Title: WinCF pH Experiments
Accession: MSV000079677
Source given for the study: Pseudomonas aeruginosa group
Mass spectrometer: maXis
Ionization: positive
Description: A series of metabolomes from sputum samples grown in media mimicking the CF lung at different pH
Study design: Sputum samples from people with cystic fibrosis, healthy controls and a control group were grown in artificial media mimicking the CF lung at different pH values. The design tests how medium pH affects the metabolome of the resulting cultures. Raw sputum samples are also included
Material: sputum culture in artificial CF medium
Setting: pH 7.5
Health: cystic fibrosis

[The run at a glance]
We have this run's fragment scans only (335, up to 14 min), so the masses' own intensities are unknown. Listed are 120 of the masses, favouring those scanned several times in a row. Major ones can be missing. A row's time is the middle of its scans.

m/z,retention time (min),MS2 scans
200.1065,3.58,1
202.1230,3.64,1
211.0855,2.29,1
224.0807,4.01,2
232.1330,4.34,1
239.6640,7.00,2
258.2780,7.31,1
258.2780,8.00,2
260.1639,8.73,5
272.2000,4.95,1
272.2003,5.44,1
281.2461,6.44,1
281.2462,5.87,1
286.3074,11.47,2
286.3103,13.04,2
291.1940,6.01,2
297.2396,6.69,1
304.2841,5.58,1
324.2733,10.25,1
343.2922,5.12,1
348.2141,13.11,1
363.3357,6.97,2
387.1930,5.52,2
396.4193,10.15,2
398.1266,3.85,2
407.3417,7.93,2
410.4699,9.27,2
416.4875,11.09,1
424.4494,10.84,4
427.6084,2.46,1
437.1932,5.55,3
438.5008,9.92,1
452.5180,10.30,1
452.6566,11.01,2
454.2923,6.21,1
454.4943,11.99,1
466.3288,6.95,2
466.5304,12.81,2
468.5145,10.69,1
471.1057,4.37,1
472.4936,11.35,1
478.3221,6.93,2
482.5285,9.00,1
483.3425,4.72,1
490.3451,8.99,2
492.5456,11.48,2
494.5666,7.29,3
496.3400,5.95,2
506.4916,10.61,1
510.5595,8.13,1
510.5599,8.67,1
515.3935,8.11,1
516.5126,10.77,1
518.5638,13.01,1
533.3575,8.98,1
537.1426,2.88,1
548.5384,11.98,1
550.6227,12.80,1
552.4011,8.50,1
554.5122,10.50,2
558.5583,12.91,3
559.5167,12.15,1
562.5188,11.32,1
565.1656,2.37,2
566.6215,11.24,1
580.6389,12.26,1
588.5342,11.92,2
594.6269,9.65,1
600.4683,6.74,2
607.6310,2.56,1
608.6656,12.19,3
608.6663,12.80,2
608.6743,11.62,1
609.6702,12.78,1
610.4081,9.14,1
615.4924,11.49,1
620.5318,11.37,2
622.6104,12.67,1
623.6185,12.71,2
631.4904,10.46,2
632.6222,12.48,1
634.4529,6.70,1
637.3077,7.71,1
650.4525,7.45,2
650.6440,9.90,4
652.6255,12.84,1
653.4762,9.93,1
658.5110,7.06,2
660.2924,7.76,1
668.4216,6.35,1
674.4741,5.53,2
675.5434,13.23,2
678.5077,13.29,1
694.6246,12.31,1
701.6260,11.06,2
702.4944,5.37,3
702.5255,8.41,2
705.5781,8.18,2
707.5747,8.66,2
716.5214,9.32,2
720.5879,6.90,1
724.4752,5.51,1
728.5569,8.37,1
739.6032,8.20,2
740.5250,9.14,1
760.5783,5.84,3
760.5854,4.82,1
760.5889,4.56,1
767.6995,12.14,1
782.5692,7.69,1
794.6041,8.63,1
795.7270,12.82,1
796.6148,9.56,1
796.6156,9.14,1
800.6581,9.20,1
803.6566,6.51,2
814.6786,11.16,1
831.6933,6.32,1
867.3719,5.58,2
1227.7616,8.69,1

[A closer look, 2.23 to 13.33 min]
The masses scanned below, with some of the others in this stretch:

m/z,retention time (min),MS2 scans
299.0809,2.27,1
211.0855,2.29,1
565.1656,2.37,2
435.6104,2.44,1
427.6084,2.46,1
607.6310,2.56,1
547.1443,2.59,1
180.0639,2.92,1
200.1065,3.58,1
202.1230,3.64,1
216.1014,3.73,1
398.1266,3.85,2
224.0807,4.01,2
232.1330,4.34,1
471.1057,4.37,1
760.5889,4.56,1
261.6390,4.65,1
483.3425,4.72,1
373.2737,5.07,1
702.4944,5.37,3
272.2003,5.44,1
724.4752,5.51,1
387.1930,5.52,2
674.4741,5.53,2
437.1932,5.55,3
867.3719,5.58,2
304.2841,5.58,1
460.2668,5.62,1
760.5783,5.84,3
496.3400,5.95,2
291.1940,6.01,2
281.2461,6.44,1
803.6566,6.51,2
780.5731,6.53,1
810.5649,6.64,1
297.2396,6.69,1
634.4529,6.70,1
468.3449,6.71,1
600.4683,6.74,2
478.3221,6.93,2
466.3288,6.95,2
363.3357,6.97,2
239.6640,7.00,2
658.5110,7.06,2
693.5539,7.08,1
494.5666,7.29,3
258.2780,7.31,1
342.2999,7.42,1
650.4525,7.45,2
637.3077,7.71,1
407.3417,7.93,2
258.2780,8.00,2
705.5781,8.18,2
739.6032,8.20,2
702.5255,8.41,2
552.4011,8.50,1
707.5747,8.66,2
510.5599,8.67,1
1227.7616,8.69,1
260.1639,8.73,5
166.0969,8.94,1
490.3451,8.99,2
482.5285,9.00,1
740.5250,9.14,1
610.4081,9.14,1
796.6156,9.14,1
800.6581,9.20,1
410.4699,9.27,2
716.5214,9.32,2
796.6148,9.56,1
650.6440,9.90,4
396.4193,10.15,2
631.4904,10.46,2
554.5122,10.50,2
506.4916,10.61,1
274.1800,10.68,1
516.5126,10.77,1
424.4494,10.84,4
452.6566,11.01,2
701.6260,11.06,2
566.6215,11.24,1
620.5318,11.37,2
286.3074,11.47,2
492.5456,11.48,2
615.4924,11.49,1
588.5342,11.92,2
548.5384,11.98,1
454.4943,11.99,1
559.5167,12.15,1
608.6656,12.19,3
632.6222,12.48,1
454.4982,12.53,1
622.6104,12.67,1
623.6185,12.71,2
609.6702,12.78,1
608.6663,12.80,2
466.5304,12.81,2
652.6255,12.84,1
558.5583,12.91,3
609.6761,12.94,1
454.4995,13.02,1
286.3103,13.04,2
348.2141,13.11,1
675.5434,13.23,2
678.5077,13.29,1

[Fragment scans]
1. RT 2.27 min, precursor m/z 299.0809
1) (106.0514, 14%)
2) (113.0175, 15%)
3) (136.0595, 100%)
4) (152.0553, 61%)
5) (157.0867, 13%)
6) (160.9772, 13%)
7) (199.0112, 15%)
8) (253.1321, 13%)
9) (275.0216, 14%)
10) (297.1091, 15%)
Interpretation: By mass alone: 157.0867 C8H13O3+.

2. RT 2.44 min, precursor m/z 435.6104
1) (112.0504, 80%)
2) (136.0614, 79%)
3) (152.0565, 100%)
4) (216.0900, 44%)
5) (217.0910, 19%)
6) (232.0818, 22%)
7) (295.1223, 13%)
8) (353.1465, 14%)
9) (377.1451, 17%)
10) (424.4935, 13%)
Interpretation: No confident match or formula.

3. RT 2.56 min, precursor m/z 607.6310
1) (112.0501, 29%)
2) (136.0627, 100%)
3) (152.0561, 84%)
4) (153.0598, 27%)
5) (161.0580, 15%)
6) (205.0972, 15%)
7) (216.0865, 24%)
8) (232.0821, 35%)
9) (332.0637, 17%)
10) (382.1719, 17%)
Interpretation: By mass alone: 112.0501 C4H6N3O+.

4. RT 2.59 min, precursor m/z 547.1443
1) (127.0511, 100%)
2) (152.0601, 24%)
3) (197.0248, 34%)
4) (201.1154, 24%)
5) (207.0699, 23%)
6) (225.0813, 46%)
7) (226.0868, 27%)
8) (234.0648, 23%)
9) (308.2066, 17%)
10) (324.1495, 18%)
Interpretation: Tentative composition C20H28N4O12P+.
Peaks: 226.0868 C14H12NO2+
Chance of each structure for C20H27N4O12P [M+H]+: Cc1cn(C2CC(O)C(COP(=O)(O)OC3CC(n4cc(C)c(=O)[nH]c4=O)OC3CO)O2)c(=O)[nH]c1=O: 38%; Cc1cn(C2CC(OP(=O)(O)OC3CC(n4cc(C)c(=O)[nH]c4=O)OC3CO)C(CO)O2)c(=O)[nH]c1=O: 8%; Cc1cn(C2CC(OP(=O)(O)OCC3(CO)Cc4c(C)c(=O)[nH]c(=O)n4CO3)C(CO)O2)c(=O)[nH]c1=O: 7%; Cc1cn(C2CC(O)C(COP(=O)(O)OCC3OC(n4cc(C)c(=O)[nH]c4=O)CC3O)O2)c(=O)[nH]c1=O: 6%; not listed: 41%

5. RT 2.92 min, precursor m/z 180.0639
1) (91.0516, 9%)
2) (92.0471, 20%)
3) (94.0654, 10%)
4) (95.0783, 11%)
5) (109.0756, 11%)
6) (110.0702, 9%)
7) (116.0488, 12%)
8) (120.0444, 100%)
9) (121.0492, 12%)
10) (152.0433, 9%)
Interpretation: Likely N-Acetylanthranilic acid, CC(=O)Nc1ccccc1C(=O)O (C9H9NO3, [M+H]+).
Peaks: 94.0654 C6H8N+ loss of C3H2O3; 116.0488 C8H6N+ loss of CH2O2 + H2O; 120.0444 C7H6NO+ loss of C2H4O2
Chance of each structure for C9H9NO3 [M+H]+: N-Acetylanthranilic acid, CC(=O)Nc1ccccc1C(=O)O: 75%; not listed: 25%

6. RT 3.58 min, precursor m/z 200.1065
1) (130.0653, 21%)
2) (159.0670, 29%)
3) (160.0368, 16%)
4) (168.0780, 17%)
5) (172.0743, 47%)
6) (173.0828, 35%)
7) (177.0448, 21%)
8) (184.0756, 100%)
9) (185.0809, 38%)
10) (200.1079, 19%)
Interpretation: Neutral losses: C2H4 to 172.0743. By mass alone: 130.0653 C9H8N+.

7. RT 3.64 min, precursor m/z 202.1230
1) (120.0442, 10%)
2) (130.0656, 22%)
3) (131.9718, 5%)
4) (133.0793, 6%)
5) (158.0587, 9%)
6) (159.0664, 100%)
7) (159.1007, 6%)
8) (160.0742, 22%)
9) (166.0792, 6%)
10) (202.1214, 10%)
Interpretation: Ion formula C13H16NO+; adduct and structure open. A better scan would help confirm this.

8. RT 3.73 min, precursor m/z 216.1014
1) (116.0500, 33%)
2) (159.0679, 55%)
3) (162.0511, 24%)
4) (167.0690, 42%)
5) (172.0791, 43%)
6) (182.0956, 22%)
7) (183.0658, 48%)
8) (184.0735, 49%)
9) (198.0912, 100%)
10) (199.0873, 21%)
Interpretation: Neutral losses: H2O to 198.0912. By mass alone: 116.0500 C8H6N+.

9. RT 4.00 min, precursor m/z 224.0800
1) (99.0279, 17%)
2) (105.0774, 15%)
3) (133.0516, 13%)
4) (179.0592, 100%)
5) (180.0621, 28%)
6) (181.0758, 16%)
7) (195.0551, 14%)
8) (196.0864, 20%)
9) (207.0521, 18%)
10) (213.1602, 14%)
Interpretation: Neutral losses: NH3 to 207.0521, CH3NO to 179.0592.

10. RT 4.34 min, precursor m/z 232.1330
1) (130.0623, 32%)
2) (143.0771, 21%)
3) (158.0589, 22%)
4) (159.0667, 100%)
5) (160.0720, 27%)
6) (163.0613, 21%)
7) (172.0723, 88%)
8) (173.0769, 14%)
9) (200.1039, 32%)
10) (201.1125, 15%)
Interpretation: Likely formula C14H17NO2 ([M+H]+, ion C14H18NO2+). Much of the strong signal is not assigned to this ion.

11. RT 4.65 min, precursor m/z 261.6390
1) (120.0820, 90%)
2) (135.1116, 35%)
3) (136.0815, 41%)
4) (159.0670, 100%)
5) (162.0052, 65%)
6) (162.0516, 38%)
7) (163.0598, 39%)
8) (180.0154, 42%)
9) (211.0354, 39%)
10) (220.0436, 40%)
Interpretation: Not annotated.

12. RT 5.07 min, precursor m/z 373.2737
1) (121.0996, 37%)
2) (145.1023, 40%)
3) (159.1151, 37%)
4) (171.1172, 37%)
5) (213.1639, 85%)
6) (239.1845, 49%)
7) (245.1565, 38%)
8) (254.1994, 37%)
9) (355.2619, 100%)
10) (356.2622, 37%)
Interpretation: Ion formula C24H37O3+; adduct and structure open. Much of the strong signal is not assigned to this ion.

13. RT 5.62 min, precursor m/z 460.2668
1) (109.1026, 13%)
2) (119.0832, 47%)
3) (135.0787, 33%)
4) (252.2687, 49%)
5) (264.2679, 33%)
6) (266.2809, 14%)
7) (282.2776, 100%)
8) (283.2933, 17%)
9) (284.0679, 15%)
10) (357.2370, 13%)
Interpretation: Tentative composition C26H38NO6+. A better scan would help confirm this. Much of the strong signal is not assigned to this ion.

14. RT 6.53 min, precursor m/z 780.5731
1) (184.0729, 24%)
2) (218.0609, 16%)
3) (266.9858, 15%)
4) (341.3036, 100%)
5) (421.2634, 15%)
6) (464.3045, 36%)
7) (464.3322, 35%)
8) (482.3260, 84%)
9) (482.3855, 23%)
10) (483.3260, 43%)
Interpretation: Tentative composition C41H83NO10P+.
Peaks: 184.0729 C5H15NO4P+; 218.0609 C15H8NO+; 341.3036 C21H41O3+; 482.3260 C23H49NO7P+; 482.3855 C28H52NO5+

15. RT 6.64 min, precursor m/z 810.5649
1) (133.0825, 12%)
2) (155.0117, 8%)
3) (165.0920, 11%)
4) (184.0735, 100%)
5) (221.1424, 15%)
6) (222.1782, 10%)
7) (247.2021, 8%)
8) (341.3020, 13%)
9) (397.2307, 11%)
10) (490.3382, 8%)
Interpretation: Tentative composition C45H81NO9P+.
Peaks: 184.0735 C5H15NO4P+

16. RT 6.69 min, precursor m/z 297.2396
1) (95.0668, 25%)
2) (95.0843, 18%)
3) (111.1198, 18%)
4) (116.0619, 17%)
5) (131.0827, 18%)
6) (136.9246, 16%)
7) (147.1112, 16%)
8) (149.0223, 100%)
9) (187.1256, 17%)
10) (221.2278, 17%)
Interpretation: No confident match or formula.

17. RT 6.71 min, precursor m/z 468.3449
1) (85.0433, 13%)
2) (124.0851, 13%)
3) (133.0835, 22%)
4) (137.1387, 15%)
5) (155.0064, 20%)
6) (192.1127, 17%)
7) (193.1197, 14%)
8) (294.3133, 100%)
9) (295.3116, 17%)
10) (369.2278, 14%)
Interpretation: Tentative composition C23H51NO6P+. A better scan would help confirm this.

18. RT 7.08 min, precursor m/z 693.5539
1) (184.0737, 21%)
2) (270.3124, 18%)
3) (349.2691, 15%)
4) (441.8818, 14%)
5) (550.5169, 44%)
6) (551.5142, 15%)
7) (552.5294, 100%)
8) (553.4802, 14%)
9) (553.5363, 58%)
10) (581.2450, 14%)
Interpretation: Tentative composition C37H78N2O7P+.
Peaks: 184.0737 C5H15NO4P+; 550.5169 C35H68NO3+; 551.5142 C34H67N2O3+

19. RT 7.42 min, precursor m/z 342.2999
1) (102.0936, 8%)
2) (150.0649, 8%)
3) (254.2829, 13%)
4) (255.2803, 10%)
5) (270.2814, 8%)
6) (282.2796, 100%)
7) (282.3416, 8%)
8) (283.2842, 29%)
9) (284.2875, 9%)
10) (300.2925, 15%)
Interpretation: Ion formula C20H40NO3+; adduct and structure open.
Peaks: 254.2829 C17H36N+ loss of C3H4O3; 282.2796 C18H36NO+ loss of C2H4O2

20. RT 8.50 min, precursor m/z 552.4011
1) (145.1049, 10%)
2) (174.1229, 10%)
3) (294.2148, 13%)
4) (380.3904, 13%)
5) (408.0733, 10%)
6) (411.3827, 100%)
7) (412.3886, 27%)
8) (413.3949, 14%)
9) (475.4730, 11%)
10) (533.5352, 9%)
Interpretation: Tentative composition C28H59NO7P+. Likely class: Glycerophospholipids.
Peaks: 380.3904 C25H50NO+; 411.3827 C26H51O3+

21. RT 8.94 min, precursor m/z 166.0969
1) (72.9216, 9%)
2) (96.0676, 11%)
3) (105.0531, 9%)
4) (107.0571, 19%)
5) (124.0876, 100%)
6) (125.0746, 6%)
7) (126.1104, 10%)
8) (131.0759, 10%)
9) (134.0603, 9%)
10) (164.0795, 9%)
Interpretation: Tentative composition C8H12N3O+.
Peaks: 124.0876 C6H10N3+ loss of C2H2O

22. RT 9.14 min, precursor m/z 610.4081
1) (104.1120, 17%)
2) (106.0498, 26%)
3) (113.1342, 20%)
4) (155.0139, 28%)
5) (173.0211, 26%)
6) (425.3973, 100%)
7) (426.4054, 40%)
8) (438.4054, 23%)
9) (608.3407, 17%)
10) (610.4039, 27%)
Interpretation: Tentative composition C30H61NO9P+. Likely class: Glycerophospholipids.
Peaks: 106.0498 C3H8NO3+; 173.0211 C3H10O6P+; 425.3973 C27H53O3+; 610.4039 C30H61NO9P+ precursor

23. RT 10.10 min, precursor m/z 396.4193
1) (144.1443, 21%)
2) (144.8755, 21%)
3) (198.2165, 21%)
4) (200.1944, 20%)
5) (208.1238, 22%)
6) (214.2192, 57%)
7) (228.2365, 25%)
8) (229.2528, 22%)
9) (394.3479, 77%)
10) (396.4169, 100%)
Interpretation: Tentative composition C26H54NO+. A better scan would help confirm this. Much of the strong signal is not assigned to this ion.

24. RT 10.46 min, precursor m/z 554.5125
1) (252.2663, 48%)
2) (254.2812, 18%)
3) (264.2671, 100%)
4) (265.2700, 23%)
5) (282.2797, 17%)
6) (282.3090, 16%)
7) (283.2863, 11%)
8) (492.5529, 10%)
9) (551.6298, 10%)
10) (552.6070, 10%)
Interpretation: Probably Cer 34:1;O3, C34H67NO4, as [M+H]+.
Peaks: 264.2671 C18H34N+; 282.2797 C18H36NO+

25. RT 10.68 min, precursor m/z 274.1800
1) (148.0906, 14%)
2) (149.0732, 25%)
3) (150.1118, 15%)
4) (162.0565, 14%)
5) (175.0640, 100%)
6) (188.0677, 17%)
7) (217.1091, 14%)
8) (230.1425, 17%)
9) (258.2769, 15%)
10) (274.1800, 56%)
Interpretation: Likely formula C17H23NO2 ([M+H]+, ion C17H24NO2+). Much of the strong signal is not assigned to this ion.

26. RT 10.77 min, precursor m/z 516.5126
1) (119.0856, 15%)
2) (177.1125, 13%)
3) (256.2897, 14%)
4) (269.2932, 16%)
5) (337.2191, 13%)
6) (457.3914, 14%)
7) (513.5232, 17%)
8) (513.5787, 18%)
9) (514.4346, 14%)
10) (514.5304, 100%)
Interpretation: By mass alone: 119.0856 C9H11+.

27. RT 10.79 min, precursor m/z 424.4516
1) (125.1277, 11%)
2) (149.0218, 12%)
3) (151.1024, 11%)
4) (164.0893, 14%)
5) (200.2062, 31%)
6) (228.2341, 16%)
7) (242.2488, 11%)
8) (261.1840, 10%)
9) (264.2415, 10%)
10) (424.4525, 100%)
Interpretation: Tentative composition C28H58NO+. A better scan would help confirm this.

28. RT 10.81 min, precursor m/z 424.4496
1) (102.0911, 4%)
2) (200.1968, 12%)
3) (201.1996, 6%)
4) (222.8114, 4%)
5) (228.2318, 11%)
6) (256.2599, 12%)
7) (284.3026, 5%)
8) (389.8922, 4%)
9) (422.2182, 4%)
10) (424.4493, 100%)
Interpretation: Tentative composition C28H58NO+. A better scan would help confirm this.

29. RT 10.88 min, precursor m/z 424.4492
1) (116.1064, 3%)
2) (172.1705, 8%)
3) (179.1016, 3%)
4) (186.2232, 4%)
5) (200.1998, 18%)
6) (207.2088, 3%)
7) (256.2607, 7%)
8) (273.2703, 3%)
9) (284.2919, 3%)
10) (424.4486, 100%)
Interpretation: Tentative composition C28H58NO+.

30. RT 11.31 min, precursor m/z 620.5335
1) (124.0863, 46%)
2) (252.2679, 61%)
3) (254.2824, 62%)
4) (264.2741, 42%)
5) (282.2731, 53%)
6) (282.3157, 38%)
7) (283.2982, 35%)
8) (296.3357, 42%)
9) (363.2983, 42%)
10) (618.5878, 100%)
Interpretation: By mass alone: 124.0863 C6H10N3+.

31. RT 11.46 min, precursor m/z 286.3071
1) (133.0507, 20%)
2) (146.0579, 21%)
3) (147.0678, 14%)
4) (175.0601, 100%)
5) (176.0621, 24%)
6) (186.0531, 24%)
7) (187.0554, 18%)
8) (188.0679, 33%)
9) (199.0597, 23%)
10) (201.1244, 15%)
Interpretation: Unknown.

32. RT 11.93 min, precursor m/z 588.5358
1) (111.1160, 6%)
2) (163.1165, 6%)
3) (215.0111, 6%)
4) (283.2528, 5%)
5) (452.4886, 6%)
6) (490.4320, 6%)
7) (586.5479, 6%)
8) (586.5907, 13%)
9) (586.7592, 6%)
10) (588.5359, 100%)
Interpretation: Tentative composition C36H71NNaO3+. Another ion of the same compound would help confirm this.

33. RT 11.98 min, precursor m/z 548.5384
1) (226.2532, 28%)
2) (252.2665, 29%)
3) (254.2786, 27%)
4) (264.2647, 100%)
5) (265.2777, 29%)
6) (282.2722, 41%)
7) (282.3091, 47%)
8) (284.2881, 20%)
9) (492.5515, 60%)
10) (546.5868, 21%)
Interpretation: Tentative composition C36H70NO2+. Much of the strong signal is not assigned to this ion.

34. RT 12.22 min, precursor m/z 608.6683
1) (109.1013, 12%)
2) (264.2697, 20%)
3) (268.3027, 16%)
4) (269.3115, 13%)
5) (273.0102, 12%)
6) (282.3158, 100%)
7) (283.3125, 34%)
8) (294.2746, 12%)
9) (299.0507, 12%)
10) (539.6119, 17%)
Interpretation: Tentative composition C41H86NO+. A better scan would help confirm this.

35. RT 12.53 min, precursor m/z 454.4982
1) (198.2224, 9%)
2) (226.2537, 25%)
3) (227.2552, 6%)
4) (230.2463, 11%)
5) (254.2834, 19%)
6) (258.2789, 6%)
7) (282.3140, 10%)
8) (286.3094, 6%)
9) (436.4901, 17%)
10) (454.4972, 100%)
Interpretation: Likely formula C30H63NO ([M+H]+, ion C30H64NO+). Likely class: Organonitrogen compounds.
Peaks: 198.2224 C13H28N+; 226.2537 C15H32N+; 230.2463 C14H32NO+; 254.2834 C17H36N+; 258.2789 C16H36NO+; 282.3140 C19H40N+; 286.3094 C18H40NO+; 436.4901 C30H62N+ loss of H2O; 454.4972 C30H64NO+ precursor
Chance of each structure for C30H63NO [M+H]+: N-tetradecylhexadecan-1-amine oxide, CCCCCCCCCCCCCCCC[NH+]([O-])CCCCCCCCCCCCCC: 27%; CCCCCCCCCCCCCCCCCC[NH+]([O-])CCCCCCCCCCCC (in silico): 3%; not listed: 70%

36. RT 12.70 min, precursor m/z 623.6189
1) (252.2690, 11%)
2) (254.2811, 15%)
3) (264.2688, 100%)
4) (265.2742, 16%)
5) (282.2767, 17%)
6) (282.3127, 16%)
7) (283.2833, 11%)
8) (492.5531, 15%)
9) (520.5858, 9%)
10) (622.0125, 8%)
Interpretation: A weak lead: Cer 40:1;O2, C40H79NO3, [M+H]+. What was isolated is the M+1 isotope of that ion.

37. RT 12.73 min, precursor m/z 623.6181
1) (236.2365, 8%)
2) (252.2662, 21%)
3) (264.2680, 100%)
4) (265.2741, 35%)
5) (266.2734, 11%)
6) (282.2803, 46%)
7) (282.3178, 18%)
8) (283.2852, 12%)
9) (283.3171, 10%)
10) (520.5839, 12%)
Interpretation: A weak lead: Cer 40:1;O2, C40H79NO3, [M+H]+. What was isolated is the M+1 isotope of that ion.

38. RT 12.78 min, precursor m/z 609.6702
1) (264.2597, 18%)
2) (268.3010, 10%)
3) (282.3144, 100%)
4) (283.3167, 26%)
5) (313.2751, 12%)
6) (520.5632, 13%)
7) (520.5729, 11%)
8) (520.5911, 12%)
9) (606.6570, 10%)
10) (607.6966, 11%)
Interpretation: Unassigned.

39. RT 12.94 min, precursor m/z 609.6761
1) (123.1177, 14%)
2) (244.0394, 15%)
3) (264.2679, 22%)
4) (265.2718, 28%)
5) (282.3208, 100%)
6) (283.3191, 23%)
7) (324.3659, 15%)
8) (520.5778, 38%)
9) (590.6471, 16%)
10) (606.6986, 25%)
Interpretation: By mass alone: 123.1177 C9H15+.

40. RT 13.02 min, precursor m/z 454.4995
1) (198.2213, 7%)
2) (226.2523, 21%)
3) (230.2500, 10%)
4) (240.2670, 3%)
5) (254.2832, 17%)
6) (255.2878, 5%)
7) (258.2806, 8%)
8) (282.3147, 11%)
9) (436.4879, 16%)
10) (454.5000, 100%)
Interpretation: Likely formula C30H63NO ([M+H]+, ion C30H64NO+). Likely class: Organonitrogen compounds.
Peaks: 198.2213 C13H28N+; 226.2523 C15H32N+; 240.2670 C16H34N+; 254.2832 C17H36N+; 258.2806 C16H36NO+; 282.3147 C19H40N+; 436.4879 C30H62N+ loss of H2O; 454.5000 C30H64NO+ precursor
Chance of each structure for C30H63NO [M+H]+: N-tetradecylhexadecan-1-amine oxide, CCCCCCCCCCCCCCCC[NH+]([O-])CCCCCCCCCCCCCC: 27%; CCCCCCCCCCCCCCCCCC[NH+]([O-])CCCCCCCCCCCC (in silico): 3%; not listed: 70%

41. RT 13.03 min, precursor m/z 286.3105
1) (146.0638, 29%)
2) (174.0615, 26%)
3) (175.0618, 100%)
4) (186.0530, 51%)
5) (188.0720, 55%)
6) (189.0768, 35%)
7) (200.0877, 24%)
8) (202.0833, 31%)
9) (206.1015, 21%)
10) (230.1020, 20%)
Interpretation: Tentative composition C18H40NO+. Much of the strong signal is not assigned to this ion.

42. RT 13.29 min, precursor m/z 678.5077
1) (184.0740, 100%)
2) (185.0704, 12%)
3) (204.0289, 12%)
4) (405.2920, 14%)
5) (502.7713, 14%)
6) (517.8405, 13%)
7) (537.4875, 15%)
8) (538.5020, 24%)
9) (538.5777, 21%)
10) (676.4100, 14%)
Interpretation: Tentative composition C36H73NO8P+.

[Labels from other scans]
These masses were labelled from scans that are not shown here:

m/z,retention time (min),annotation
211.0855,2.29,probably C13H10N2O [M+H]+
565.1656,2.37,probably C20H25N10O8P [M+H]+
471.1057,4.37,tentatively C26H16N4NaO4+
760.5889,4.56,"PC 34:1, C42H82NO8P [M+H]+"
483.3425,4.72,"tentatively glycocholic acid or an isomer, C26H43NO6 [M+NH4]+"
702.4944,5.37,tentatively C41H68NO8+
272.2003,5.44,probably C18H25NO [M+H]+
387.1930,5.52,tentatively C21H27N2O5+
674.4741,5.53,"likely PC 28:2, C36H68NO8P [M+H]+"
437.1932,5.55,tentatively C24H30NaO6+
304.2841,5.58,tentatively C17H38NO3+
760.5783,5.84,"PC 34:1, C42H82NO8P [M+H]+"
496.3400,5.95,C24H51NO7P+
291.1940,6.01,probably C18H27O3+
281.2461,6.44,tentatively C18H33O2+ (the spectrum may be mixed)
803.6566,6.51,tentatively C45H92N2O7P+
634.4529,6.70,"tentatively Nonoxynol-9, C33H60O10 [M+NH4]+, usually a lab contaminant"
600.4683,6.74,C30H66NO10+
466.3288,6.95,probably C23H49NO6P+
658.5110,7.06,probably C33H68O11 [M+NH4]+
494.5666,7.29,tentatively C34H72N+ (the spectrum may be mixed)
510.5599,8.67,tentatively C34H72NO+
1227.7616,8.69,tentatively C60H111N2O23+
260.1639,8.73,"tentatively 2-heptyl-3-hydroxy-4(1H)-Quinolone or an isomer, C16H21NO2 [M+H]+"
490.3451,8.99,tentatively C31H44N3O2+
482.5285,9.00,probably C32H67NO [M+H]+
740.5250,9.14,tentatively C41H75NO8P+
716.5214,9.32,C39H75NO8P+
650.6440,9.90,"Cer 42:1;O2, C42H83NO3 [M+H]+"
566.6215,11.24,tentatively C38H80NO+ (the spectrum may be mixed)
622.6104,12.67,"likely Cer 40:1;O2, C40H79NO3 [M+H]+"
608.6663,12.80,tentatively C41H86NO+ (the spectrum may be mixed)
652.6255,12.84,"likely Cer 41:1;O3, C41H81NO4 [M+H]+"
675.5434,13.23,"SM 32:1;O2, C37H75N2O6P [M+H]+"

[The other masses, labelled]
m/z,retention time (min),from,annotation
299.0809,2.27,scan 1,no label
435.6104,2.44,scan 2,no label
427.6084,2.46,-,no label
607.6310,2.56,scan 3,no label
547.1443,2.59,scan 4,tentatively C20H28N4O12P+
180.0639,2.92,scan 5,"likely N-Acetylanthranilic acid, C9H9NO3 [M+H]+"
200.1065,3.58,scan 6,no label
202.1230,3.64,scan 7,probably C13H16NO+
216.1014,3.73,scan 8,no label
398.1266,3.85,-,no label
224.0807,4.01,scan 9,no label
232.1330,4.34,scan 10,probably C14H17NO2 [M+H]+ (the spectrum may be mixed)
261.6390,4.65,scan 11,no label
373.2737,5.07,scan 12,probably C24H37O3+ (the spectrum may be mixed)
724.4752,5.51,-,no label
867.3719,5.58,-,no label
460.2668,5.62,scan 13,tentatively C26H38NO6+ (the spectrum may be mixed)
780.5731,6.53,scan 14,tentatively C41H83NO10P+
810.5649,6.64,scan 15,tentatively C45H81NO9P+
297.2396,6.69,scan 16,no label
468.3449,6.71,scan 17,tentatively C23H51NO6P+
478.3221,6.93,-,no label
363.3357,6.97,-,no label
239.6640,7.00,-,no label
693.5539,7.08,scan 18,tentatively C37H78N2O7P+
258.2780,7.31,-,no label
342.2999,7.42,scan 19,C20H40NO3+
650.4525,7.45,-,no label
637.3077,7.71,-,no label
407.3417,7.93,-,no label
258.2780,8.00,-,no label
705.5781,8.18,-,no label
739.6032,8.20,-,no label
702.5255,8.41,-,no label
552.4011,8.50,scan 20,tentatively C28H59NO7P+
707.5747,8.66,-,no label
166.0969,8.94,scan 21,tentatively C8H12N3O+
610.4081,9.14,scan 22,tentatively C30H61NO9P+
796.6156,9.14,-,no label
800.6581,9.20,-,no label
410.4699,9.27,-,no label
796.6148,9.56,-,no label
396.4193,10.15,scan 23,tentatively C26H54NO+ (the spectrum may be mixed)
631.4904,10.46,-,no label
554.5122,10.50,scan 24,"likely Cer 34:1;O3, C34H67NO4 [M+H]+"
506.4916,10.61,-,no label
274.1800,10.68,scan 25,probably C17H23NO2 [M+H]+ (the spectrum may be mixed)
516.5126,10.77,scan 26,no label
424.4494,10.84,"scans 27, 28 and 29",tentatively C28H58NO+
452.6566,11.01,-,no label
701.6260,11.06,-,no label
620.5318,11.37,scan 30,no label
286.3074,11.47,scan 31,no label
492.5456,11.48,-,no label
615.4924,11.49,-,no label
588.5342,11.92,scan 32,tentatively C36H71NNaO3+
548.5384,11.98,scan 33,tentatively C36H70NO2+ (the spectrum may be mixed)
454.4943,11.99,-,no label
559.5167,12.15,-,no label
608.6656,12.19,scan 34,tentatively C41H86NO+
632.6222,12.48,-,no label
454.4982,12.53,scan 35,probably C30H63NO [M+H]+
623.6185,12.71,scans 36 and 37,perhaps an isotope peak of C40H80NO3+
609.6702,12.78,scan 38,no label
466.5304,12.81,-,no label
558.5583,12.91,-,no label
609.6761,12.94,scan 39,no label
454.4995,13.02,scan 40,probably C30H63NO [M+H]+
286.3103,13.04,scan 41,tentatively C18H40NO+ (the spectrum may be mixed)
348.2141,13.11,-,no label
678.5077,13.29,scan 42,tentatively C36H73NO8P+